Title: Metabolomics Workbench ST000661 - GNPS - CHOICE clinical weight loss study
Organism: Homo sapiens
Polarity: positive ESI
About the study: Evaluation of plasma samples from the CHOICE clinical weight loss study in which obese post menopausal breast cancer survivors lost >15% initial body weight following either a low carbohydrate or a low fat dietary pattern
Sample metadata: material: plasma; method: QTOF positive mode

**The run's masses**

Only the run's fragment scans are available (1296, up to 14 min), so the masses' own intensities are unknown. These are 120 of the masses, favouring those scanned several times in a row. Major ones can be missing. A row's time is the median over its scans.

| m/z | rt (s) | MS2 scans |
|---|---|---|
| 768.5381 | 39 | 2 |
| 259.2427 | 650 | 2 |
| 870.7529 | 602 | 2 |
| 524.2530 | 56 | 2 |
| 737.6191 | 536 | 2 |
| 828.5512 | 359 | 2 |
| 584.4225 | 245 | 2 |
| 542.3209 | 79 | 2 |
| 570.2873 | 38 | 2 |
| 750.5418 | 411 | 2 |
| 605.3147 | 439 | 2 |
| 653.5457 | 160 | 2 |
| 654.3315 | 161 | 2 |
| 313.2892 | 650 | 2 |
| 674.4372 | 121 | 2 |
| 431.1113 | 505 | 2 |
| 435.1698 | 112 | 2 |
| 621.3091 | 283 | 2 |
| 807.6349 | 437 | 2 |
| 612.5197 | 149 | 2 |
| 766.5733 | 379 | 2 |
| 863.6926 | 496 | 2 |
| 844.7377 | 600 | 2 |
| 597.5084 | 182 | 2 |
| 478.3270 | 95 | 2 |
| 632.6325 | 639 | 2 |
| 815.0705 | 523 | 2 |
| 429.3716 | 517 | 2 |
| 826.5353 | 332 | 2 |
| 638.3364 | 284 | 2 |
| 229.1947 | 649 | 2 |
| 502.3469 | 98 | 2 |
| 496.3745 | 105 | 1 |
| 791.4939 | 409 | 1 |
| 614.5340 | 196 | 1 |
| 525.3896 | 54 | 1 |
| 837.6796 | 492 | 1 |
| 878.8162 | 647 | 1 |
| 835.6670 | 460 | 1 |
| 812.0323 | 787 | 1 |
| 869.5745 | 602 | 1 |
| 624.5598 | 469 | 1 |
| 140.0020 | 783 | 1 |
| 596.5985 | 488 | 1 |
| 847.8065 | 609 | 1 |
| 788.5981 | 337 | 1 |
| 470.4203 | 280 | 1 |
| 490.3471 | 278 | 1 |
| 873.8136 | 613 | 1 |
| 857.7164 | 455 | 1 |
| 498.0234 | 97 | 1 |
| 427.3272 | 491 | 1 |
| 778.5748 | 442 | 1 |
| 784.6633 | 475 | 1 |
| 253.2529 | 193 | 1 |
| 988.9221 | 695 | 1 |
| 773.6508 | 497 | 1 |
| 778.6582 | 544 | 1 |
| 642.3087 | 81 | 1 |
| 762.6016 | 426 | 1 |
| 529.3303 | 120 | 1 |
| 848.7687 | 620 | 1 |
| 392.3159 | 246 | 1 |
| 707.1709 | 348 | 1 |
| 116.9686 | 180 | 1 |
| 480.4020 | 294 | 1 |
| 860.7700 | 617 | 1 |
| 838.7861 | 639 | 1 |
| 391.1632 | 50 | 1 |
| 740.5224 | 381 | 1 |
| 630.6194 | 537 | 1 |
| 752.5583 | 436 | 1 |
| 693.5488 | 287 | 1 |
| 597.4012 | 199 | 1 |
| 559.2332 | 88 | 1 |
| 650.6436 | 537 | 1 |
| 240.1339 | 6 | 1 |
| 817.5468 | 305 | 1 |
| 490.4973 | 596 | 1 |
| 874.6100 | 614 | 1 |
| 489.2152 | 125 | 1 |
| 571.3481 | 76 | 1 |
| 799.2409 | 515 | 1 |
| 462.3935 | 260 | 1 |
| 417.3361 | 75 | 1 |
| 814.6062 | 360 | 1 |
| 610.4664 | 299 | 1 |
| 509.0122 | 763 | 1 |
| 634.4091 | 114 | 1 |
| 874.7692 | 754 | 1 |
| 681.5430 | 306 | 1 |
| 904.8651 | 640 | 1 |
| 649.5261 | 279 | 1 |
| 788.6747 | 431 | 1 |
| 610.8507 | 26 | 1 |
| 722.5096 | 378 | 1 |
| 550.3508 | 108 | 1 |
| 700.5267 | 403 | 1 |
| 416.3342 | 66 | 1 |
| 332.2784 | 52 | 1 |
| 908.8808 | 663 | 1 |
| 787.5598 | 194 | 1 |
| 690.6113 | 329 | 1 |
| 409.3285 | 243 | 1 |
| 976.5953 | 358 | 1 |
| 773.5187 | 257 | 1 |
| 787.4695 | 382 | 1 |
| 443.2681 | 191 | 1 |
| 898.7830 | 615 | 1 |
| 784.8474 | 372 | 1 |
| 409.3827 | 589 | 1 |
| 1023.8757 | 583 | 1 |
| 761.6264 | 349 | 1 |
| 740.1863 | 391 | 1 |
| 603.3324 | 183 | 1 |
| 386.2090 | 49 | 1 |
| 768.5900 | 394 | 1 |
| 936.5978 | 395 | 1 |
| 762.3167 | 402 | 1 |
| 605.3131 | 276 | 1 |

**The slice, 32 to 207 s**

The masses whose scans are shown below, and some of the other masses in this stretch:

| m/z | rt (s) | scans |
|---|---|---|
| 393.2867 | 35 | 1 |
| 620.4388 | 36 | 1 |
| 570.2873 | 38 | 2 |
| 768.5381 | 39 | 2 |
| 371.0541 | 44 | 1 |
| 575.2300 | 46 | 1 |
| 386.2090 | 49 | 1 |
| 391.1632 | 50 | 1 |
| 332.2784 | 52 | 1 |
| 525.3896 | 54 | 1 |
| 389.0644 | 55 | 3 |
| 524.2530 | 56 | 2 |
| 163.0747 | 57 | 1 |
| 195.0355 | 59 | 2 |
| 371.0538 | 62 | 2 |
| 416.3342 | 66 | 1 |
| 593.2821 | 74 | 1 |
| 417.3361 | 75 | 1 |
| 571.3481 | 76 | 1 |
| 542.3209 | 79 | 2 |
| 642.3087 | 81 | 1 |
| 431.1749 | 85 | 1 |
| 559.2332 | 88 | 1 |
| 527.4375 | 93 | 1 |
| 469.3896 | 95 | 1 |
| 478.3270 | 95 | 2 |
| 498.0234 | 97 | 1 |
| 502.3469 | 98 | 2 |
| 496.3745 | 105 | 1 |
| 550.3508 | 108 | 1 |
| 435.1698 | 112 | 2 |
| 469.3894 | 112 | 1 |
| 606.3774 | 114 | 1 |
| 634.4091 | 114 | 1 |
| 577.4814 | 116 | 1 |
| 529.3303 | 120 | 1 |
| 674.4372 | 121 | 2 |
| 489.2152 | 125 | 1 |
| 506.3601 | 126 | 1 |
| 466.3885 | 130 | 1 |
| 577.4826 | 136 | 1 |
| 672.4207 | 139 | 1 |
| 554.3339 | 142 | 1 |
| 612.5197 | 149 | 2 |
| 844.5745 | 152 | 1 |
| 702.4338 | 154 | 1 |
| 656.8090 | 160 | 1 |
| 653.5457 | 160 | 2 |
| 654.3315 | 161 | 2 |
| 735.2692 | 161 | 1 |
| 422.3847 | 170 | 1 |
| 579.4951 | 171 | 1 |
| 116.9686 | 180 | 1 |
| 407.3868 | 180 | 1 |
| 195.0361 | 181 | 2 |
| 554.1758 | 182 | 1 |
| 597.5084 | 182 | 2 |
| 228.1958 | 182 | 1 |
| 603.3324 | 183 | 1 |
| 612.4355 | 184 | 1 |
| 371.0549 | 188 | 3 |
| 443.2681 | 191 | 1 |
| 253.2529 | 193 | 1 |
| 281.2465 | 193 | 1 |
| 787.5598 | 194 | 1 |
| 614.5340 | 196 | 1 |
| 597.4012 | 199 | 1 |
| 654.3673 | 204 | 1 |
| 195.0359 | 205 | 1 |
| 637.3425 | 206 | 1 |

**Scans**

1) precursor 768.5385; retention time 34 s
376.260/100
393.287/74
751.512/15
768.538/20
Tentative composition C42H70N7O6+. Another ion of the same compound would help confirm this. (p = 0.72).
Assigned peaks:
376.260 C21H34N3O3+
393.287 C21H37N4O3+
751.512 C42H67N6O6+ (loss of NH3)
768.538 C42H70N7O6+ (precursor)

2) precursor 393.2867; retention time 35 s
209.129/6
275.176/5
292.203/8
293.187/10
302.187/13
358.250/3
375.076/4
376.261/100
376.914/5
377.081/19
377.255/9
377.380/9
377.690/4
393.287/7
[M+NH4]+ of C21H33N3O3; best candidate, uncertain: CC(C)(C)C(=O)Nc1cc(NC(=O)C(C)(C)C)cc(NC(=O)C(C)(C)C)c1. (p = 0.64).
Possible structures for C21H33N3O3 [M+NH4]+ (probability):
CC(C)(C)C(=O)Nc1cc(NC(=O)C(C)(C)C)cc(NC(=O)C(C)(C)C)c1: 0.64
N-[3,5-bis(2-methylbutanoylamino)phenyl]-2-methylbutanamide, CCC(C)C(=O)Nc1cc(NC(=O)C(C)CC)cc(NC(=O)C(C)CC)c1: 0.05
not listed: 0.31
Assigned peaks:
209.129 C11H17N2O2+
275.176 C16H23N2O2+
292.203 C16H26N3O2+
293.187 C16H25N2O3+
302.187 C19H26O3+•
376.261 C21H34N3O3+ (loss of NH3)
377.255 C20H33N4O3+ (loss of CH4)
393.287 C21H37N4O3+ (precursor)

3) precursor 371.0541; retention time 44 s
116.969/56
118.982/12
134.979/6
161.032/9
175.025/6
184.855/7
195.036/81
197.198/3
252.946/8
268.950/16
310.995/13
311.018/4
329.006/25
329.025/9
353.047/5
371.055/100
Likely metal adduct ion. (p = 0.78)

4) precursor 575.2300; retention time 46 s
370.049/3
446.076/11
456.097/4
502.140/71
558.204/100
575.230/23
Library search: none. Tentative formulas, best first: C34H31N4O5+, score 0.11. Mass differences fit NH3 to 558.204.

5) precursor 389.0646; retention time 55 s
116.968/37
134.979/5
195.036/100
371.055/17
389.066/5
Possibly a dimer of the ion at 195.036. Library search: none. Formula: undetermined. Mass differences fit H2O to 371.055.

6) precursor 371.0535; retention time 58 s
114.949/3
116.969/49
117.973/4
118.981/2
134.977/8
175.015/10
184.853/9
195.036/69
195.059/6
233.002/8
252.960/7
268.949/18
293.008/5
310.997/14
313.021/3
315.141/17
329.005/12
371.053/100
Likely metal adduct ion. (p = 0.78)

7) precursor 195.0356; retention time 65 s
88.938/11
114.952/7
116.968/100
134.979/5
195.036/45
Likely inorganic or metal-containing ion. (p = 0.80)

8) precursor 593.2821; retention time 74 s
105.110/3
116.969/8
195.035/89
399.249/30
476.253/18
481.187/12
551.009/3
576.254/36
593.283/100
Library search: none. Tentative formulas, best first: C29H45N4O5S2+, score 0.11. Mass differences fit NH3 to 576.254.

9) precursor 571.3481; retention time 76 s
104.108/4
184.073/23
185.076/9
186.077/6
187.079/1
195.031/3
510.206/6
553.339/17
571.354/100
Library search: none. Formula: undetermined. Mass differences fit H2O to 553.339. Small ions: 104.108 C5H14NO+.

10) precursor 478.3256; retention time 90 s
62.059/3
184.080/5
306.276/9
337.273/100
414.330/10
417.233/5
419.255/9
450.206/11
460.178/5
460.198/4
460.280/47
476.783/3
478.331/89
Tentative composition C24H49NO6P+. This scan alone may not settle the call. (p = 0.60).
Assigned peaks:
337.273 C21H37O3+
419.255 C21H40O6P+ (loss of C3H9N)
478.331 C24H49NO6P+ (precursor)

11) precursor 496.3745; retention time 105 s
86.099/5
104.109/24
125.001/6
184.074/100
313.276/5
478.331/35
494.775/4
[M+H]+, C25H54NO6P, CCCCCCCCCCCCCCCCOCC(C)(O)COP(=O)([O-])OCC[N+](C)(C)C, 1-O-hexadecyl-2-C-methyl-3-phosphatidylcholine [level 2] Chain isomers are possible.
Assigned peaks:
184.074 C5H15NO4P+
313.276 C19H37O3+

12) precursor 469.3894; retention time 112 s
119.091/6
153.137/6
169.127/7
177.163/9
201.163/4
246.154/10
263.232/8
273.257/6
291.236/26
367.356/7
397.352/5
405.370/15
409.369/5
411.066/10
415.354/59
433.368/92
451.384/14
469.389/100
Tentative composition C28H53O5+. This scan alone may not settle the call.

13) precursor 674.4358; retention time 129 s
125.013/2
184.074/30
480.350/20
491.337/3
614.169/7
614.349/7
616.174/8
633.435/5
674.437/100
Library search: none. Tentative formulas, best first: C33H66NNaO9P+, score 0.56. Top candidate: [M+Na]+ of C33H66NO9P.

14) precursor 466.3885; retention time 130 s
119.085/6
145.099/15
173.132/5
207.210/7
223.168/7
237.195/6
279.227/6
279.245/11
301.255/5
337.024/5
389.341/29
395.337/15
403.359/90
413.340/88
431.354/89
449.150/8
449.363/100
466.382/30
Ion formula C28H52NO4+; adduct and structure open. (p = 1.00).
Assigned peaks:
173.132 C13H17+
207.210 C15H27+
389.341 C26H45O2+ (loss of C2H7NO2)
403.359 C27H47O2+ (loss of CH5NO2)
413.340 C28H45O2+ (loss of 2 H2O + NH3)
431.354 C28H47O3+ (loss of H2O + NH3)
449.363 C28H49O4+ (loss of NH3)

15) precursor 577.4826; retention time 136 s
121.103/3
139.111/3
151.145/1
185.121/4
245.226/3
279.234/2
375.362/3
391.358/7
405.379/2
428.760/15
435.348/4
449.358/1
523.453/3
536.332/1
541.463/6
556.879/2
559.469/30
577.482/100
Ion formula C36H65O5+; adduct and structure open. (p = 0.91).
Assigned peaks:
139.111 C9H15O+
245.226 C18H29+
375.362 C26H47O+
391.358 C26H47O2+
435.348 C27H47O4+
523.453 C36H59O2+ (loss of 3 H2O)
541.463 C36H61O3+ (loss of 2 H2O)
559.469 C36H63O4+ (loss of H2O)
577.482 C36H65O5+ (precursor)

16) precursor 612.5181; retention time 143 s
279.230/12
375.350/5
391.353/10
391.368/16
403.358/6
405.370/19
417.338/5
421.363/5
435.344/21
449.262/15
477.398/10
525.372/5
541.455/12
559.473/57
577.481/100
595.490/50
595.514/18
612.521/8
Tentative composition C36H70NO6+. Another ion of the same compound would help confirm this.

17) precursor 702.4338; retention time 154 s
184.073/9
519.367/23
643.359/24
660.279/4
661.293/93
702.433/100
Tentative composition C34H66NNaO10P+. Another ion of the same compound would help confirm this.

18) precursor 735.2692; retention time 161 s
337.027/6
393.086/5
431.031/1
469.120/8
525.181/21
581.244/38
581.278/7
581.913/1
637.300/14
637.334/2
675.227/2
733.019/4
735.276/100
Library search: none. Formula: undetermined.

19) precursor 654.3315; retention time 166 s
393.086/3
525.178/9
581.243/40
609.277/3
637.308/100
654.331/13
[M+NH4]+ of C33H50O8P2; best candidate, uncertain: CC(C)(C)c1ccc(OP2(=O)OCC3(CO2)COP(=O)(Oc2ccc(C(C)(C)C)cc2C(C)(C)C)OC3)c(C(C)(C)C)c1. (p = 0.63).
Possible structures for C33H50O8P2 [M+NH4]+ (probability):
CC(C)(C)c1ccc(OP2(=O)OCC3(CO2)COP(=O)(Oc2ccc(C(C)(C)C)cc2C(C)(C)C)OC3)c(C(C)(C)C)c1: 0.63
not listed: 0.37
Assigned peaks:
581.243 C29H43O8P2+ (loss of C4H11N)
637.308 C33H51O8P2+ (loss of NH3)
654.331 C33H54NO8P2+ (precursor)

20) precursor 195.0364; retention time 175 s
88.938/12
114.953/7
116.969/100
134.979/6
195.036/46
Likely inorganic or metal-containing ion. (p = 0.80)

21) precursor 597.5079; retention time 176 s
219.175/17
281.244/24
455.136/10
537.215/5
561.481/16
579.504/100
Tentative composition C36H69O6+. Another ion of the same compound would help confirm this.

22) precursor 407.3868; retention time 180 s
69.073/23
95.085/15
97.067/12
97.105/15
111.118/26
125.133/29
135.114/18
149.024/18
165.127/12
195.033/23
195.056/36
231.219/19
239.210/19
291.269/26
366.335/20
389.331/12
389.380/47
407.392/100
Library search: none. Formula: undetermined. Small ions: 125.133 C9H17+, 95.085 C7H11+.

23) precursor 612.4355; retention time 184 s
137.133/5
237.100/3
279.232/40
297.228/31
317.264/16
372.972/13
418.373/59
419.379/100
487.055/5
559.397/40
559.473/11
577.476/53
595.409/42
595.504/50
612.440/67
Tentative composition C34H60NO8+. The selected precursor is its M+2 isotope peak.

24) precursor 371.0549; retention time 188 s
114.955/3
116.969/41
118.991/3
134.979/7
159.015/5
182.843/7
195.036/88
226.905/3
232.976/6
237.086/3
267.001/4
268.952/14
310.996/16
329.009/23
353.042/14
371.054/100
Likely metal adduct ion. (p = 0.78)

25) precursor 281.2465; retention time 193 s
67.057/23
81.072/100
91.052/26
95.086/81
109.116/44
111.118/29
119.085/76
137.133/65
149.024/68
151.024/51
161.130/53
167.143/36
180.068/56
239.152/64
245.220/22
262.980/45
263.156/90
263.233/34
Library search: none. Formula: undetermined. Small ions: 137.133 C10H17+, 95.086 C7H11+.

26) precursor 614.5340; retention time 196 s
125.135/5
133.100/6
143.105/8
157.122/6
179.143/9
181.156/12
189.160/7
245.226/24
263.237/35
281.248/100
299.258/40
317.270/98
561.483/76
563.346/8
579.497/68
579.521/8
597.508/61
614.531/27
C36H72NO6+; most likely C36H68O6 as [M+NH4]+. No structure assigned. (p = 0.89).
Assigned peaks:
157.122 C9H17O2+
179.143 C12H19O+
245.226 C18H29+
263.237 C18H31O+
281.248 C18H33O2+
299.258 C18H35O3+
317.270 C18H37O4+
579.497 C36H67O5+ (loss of H2O + NH3)
597.508 C36H69O6+ (loss of NH3)
614.531 C36H72NO6+ (precursor)

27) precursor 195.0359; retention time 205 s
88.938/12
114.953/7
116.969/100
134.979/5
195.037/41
Likely inorganic or metal-containing ion. (p = 0.80)

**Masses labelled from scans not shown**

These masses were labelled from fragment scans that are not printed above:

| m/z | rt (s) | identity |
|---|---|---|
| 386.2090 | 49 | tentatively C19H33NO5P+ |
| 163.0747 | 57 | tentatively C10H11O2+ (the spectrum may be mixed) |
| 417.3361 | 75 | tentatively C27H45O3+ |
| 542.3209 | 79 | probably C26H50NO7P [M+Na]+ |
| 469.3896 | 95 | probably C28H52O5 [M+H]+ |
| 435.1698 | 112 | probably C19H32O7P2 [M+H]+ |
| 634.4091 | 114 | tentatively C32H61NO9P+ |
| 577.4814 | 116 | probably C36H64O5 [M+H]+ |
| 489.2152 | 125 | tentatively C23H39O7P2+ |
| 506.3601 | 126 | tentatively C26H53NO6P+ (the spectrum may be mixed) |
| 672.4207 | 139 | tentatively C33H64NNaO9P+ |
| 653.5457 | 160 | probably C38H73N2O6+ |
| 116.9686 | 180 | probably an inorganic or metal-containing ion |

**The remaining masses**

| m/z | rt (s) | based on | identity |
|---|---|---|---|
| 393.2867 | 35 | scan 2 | tentatively CC(C)(C)C(=O)Nc1cc(NC(=O)C(C)(C)C)cc(NC(=O)C(C)(C)C)c1, C21H33N3O3 [M+NH4]+, usually a lab contaminant |
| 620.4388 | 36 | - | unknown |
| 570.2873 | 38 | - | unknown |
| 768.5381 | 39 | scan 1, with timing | probably [2M+NH4]+ of the molecule that gives 393.2867 (C21H33N3O3), usually a lab contaminant |
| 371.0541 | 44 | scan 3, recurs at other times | probably a metal adduct ion (perhaps background, or a peak's tail) |
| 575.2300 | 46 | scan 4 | unknown |
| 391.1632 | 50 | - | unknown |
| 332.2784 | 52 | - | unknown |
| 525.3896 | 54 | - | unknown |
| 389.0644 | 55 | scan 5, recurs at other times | unknown (perhaps background, or a peak's tail) |
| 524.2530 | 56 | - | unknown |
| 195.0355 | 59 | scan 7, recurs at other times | probably an inorganic or metal-containing ion (perhaps background, or a peak's tail) |
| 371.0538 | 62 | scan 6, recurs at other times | probably a metal adduct ion (perhaps background, or a peak's tail) |
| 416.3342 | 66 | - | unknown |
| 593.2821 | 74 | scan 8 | unknown |
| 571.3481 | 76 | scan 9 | unknown |
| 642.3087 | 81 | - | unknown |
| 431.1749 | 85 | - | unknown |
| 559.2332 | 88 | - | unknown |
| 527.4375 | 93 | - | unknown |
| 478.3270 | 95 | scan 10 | tentatively C24H49NO6P+ |
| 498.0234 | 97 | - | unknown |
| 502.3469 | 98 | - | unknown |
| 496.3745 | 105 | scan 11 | putatively 1-O-hexadecyl-2-C-methyl-3-phosphatidylcholine or an isomer, C25H54NO6P [M+H]+ |
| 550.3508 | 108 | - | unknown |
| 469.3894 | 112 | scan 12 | tentatively C28H53O5+ |
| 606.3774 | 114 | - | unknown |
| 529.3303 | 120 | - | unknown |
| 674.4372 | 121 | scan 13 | unknown |
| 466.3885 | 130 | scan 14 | C28H52NO4+ |
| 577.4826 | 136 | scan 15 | C36H65O5+ |
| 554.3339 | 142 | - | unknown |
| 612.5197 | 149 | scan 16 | tentatively C36H70NO6+ |
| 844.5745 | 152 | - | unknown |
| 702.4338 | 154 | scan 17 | tentatively C34H66NNaO10P+ |
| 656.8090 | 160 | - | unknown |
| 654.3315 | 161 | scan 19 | tentatively CC(C)(C)c1ccc(OP2(=O)OCC3(CO2)COP(=O)(Oc2ccc(C(C)(C)C)cc2C(C)(C)C)OC3)c(C(C)(C)C)c1, C33H50O8P2 [M+NH4]+, usually a lab contaminant |
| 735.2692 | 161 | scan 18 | unknown |
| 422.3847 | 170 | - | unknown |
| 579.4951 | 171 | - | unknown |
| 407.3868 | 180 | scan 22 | unknown |
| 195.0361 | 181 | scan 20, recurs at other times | probably an inorganic or metal-containing ion (perhaps background, or a peak's tail) |
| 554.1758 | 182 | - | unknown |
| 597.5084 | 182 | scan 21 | tentatively C36H69O6+ |
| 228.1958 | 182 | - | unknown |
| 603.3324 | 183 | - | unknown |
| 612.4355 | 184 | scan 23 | perhaps an isotope peak of C34H60NO8+ |
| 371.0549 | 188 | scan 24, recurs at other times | probably a metal adduct ion (perhaps background, or a peak's tail) |
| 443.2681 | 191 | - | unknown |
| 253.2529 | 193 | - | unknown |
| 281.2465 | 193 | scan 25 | unknown |
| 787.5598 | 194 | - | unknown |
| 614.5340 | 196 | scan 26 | probably C36H68O6 [M+NH4]+ |
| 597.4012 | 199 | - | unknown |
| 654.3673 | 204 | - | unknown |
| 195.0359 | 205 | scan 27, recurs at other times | probably an inorganic or metal-containing ion (perhaps background, or a peak's tail) |
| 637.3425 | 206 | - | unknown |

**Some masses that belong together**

- At 35 s, 2 masses probably come from one molecule, tentatively CC(C)(C)C(=O)Nc1cc(NC(=O)C(C)(C)C)cc(NC(=O)C(C)(C)C)c1 (C21H33N3O3), usually a lab contaminant: 393.2867 [M+NH4]+ and 768.5381 [2M+NH4]+.